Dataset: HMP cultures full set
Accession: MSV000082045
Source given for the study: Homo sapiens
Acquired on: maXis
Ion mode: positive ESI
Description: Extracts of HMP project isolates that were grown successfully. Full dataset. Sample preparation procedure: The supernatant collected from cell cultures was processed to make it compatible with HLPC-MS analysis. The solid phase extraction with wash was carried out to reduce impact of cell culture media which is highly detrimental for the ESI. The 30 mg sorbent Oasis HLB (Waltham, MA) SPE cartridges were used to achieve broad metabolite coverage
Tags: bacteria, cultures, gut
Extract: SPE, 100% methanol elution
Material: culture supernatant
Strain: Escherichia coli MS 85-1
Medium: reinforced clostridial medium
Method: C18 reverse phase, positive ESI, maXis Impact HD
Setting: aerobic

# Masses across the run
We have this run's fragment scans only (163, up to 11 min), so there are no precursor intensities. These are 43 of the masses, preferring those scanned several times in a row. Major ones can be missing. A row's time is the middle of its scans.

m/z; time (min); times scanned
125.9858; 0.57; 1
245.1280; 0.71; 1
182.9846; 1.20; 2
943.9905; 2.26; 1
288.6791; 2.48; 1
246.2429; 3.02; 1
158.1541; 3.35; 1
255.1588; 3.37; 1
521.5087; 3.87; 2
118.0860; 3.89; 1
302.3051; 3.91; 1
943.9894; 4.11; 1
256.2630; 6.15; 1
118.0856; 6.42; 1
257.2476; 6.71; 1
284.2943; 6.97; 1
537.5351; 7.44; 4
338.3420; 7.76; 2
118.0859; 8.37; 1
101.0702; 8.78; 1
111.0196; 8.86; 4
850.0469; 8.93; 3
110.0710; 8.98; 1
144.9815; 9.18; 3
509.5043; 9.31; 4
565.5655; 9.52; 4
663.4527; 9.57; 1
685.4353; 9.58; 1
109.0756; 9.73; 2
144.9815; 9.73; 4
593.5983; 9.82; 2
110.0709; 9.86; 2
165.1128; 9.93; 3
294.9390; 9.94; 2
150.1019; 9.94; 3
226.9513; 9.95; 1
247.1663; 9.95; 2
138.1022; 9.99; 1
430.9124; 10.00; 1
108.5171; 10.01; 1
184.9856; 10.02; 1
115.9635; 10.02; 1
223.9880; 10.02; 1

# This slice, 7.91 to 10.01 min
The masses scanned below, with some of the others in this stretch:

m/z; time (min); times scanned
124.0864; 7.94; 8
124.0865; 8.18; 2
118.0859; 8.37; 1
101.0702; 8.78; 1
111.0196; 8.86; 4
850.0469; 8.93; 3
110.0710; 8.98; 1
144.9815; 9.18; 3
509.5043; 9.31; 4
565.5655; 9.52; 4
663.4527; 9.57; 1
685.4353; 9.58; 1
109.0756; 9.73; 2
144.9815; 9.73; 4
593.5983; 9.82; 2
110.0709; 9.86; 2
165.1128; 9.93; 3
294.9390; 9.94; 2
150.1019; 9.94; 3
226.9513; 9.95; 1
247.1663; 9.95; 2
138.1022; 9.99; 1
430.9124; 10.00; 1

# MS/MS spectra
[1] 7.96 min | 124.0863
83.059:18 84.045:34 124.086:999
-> Composition C6H10N3+; not identified further. This scan alone may not settle the call.

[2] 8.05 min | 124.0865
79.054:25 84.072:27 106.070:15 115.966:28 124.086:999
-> Tentative composition C6H10N3+.

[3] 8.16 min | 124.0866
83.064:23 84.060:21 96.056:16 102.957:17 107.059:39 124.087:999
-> Composition C6H10N3+; not identified further.

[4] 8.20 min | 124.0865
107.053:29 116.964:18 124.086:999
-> Composition C6H10N3+; not identified further. This scan alone may not settle the call.

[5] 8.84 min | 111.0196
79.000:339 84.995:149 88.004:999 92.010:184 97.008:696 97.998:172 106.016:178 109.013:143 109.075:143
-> Tentative composition C2H8O3P+. This scan alone may not settle the call. Much of the strong signal is not assigned to this ion.

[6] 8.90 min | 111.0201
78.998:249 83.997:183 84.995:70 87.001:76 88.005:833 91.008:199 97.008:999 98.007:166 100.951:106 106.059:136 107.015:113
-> Tentative composition C2H8O3P+. This scan alone may not settle the call. Much of the strong signal is not assigned to this ion.

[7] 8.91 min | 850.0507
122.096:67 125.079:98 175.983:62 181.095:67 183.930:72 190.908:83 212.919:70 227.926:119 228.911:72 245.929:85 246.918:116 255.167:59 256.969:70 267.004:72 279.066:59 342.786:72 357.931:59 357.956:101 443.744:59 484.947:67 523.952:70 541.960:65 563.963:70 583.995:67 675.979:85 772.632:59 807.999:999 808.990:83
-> Losses from the precursor: C3H6 to 807.999. By mass alone: 122.096 C8H12N+.

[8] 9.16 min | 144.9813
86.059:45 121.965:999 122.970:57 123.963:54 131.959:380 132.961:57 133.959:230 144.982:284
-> Likely inorganic or metal-containing ion. Confidence 0.80.

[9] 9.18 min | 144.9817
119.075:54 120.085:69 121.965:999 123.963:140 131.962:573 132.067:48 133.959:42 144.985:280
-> Likely inorganic or metal-containing ion. Confidence 0.80.

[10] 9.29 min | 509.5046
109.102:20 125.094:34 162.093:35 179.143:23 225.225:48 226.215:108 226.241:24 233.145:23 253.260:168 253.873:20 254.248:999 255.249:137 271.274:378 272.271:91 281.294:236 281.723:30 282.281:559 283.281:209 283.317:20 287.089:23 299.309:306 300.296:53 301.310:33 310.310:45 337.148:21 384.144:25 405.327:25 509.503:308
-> [M+H]+ of C32H64N2O2; a weak lead is N-[2-(tetradecanoylamino)ethyl]hexadecanamide, CCCCCCCCCCCCCCCC(=O)NCCNC(=O)CCCCCCCCCCCCC or something close to it. This scan alone may not settle the call. Confidence 0.69.
Fragment ions: 509.503 C32H65N2O2+ precursor; 310.310 C20H40NO+ loss of C12H25NO; 281.294 C18H37N2+; 271.274 C16H35N2O+; 254.248 C16H32NO+; 226.215 C14H28NO+

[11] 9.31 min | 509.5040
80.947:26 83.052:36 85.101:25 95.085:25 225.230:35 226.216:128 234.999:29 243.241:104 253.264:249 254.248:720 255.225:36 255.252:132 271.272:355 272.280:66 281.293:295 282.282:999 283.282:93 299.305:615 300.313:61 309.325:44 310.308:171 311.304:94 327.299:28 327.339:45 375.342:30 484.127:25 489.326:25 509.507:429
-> C32H65N2O2+; most likely C32H64N2O2 as [M+H]+. No structure assigned. Confidence 0.93.
Ranked candidates for C32H64N2O2 [M+H]+: N-[2-(tetradecanoylamino)ethyl]hexadecanamide, CCCCCCCCCCCCCCCC(=O)NCCNC(=O)CCCCCCCCCCCCC, p=0.50; something else, p=0.50
Fragment ions: 509.507 C32H65N2O2+ precursor; 311.304 C19H39N2O+ loss of C13H26O; 310.308 C20H40NO+ loss of C12H25NO; 309.325 C20H41N2+; 299.305 C18H39N2O+; 281.293 C18H37N2+; 271.272 C16H35N2O+; 254.248 C16H32NO+; 253.264 C16H33N2+; 243.241 C14H31N2O+; 226.216 C14H28NO+

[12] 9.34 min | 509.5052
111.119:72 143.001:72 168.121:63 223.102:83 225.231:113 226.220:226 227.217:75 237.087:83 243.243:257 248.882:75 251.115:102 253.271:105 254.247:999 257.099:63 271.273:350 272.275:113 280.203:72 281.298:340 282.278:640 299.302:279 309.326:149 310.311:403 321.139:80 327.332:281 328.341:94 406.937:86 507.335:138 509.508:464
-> C32H65N2O2+; most likely C32H64N2O2 as [M+H]+. No structure assigned. This scan alone may not settle the call. Confidence 0.89.
Ranked candidates for C32H64N2O2 [M+H]+: N-[2-(tetradecanoylamino)ethyl]hexadecanamide, CCCCCCCCCCCCCCCC(=O)NCCNC(=O)CCCCCCCCCCCCC, p=0.45; something else, p=0.55
Fragment ions: 509.508 C32H65N2O2+ precursor; 310.311 C20H40NO+ loss of C12H25NO; 309.326 C20H41N2+; 282.278 C18H36NO+; 271.273 C16H35N2O+; 254.247 C16H32NO+; 243.243 C14H31N2O+; 225.231 C14H29N2+

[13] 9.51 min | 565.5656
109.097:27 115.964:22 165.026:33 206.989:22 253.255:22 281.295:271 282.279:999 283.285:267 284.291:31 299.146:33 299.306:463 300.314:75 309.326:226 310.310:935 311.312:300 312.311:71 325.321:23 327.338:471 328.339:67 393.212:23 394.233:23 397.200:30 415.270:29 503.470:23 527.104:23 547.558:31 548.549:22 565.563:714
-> [M+H]+ of C36H72N2O2; probably N-[2-(hexadecanoylamino)ethyl]octadecanamide, CCCCCCCCCCCCCCCCCC(=O)NCCNC(=O)CCCCCCCCCCCCCCC or a near isomer. Confidence 0.72.
Fragment ions: 565.563 C36H73N2O2+ precursor; 327.338 C20H43N2O+; 310.310 C20H40NO+; 309.326 C20H41N2+; 299.306 C18H39N2O+; 282.279 C18H36NO+; 281.295 C18H37N2+

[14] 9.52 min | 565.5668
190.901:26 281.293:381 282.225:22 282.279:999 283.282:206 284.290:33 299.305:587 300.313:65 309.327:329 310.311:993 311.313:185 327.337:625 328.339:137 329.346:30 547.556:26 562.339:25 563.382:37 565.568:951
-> [M+H]+ of C36H72N2O2; probably N-[2-(hexadecanoylamino)ethyl]octadecanamide, CCCCCCCCCCCCCCCCCC(=O)NCCNC(=O)CCCCCCCCCCCCCCC or a near isomer. Confidence 0.73.
Fragment ions: 565.568 C36H73N2O2+ precursor; 327.337 C20H43N2O+; 310.311 C20H40NO+; 309.327 C20H41N2+; 299.305 C18H39N2O+; 282.279 C18H36NO+; 281.293 C18H37N2+

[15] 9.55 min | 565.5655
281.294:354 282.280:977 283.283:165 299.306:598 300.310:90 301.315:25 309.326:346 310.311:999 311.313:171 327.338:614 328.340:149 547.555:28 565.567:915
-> [M+H]+ of C36H72N2O2; probably N-[2-(hexadecanoylamino)ethyl]octadecanamide, CCCCCCCCCCCCCCCCCC(=O)NCCNC(=O)CCCCCCCCCCCCCCC or a near isomer. Confidence 0.73.
Fragment ions: 565.567 C36H73N2O2+ precursor; 327.338 C20H43N2O+; 310.311 C20H40NO+; 309.326 C20H41N2+; 299.306 C18H39N2O+; 282.280 C18H36NO+; 281.294 C18H37N2+

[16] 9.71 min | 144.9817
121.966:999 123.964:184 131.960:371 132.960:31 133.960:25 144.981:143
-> Likely inorganic or metal-containing ion. Confidence 0.80.

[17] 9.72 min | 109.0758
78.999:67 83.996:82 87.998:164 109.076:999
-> Tentative composition C6H9N2+.

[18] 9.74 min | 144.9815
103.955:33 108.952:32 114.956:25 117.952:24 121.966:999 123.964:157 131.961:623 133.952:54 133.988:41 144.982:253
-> Likely inorganic or metal-containing ion. Confidence 0.80.

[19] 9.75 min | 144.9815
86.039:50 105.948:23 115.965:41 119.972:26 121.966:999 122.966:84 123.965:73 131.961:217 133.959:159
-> Likely inorganic or metal-containing ion. Confidence 0.80.

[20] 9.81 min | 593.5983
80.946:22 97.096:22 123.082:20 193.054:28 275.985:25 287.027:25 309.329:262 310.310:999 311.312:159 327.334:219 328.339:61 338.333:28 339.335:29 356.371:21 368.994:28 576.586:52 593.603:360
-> [M+H]+ of C38H76N2O2; a weak lead is CCCCCCCCCCCCCCCCCC(=O)NCCNC(=O)CCCCCCCCCCCCCCCCC or something close to it. Confidence 0.61. Likely class: Fatty Acyls. This scan alone may not settle the call.
Fragment ions: 593.603 C38H77N2O2+ precursor; 327.334 C20H43N2O+; 310.310 C20H40NO+

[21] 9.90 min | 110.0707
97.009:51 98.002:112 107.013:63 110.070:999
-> Tentative composition C5H8N3+. This scan alone may not settle the call.

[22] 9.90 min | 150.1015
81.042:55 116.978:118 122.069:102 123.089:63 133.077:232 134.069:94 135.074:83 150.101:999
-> Tentative composition C8H12N3+. This scan alone may not settle the call.

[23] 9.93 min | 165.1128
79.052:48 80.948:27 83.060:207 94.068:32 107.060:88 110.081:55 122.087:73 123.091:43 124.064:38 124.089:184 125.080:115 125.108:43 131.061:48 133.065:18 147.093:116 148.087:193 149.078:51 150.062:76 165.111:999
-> The ion at 83.060 would be the monomer if this is a proton-bound dimer. By mass alone: 123.091 C7H11N2+, 83.060 C4H7N2+.

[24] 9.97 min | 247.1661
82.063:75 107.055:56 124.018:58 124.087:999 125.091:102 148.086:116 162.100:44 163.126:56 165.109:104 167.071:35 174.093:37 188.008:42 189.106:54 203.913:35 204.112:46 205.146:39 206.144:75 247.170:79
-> Composition C12H19N6+; not identified further. This scan alone may not settle the call. Confidence 0.97.
Fragment ions: 148.086 C8H10N3+ loss of C4H9N3; 124.087 C6H10N3+ loss of C6H9N3

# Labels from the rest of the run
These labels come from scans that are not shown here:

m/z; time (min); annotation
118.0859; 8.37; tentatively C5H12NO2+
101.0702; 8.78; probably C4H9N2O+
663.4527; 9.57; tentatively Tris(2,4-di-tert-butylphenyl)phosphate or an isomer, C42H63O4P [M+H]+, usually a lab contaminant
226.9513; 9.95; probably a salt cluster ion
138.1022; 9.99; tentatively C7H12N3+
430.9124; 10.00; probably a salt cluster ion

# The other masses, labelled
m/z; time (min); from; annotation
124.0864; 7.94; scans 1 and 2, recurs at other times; probably C6H10N3+ (perhaps background, or a peak's tail)
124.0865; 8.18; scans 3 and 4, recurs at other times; probably C6H10N3+ (perhaps background, or a peak's tail)
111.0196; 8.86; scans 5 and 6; tentatively C2H8O3P+ (the spectrum may be mixed)
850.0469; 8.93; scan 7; unassigned
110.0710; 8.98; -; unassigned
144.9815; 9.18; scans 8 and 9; probably an inorganic or metal-containing ion
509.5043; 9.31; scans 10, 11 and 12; tentatively N-[2-(tetradecanoylamino)ethyl]hexadecanamide or an isomer, C32H64N2O2 [M+H]+, usually a lab contaminant
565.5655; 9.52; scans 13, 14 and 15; likely N-[2-(hexadecanoylamino)ethyl]octadecanamide or an isomer, C36H72N2O2 [M+H]+, usually a lab contaminant
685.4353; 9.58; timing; probably [M+Na]+ of the molecule that gives 663.4527 (tentatively Tris(2,4-di-tert-butylphenyl)phosphate or an isomer), usually a lab contaminant
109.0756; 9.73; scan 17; tentatively C6H9N2+
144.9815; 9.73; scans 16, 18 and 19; probably an inorganic or metal-containing ion
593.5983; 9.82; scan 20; tentatively CCCCCCCCCCCCCCCCCC(=O)NCCNC(=O)CCCCCCCCCCCCCCCCC or an isomer, C38H76N2O2 [M+H]+, usually a lab contaminant
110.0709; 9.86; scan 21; tentatively C5H8N3+
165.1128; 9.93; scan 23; unassigned
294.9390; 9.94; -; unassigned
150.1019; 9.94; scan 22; tentatively C8H12N3+
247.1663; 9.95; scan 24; probably C12H19N6+

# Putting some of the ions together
- At 9.57 min, 2 masses probably come from one molecule, tentatively Tris(2,4-di-tert-butylphenyl)phosphate or an isomer (C42H63O4P), usually a lab contaminant: 663.4527 [M+H]+ and 685.4353 [M+Na]+.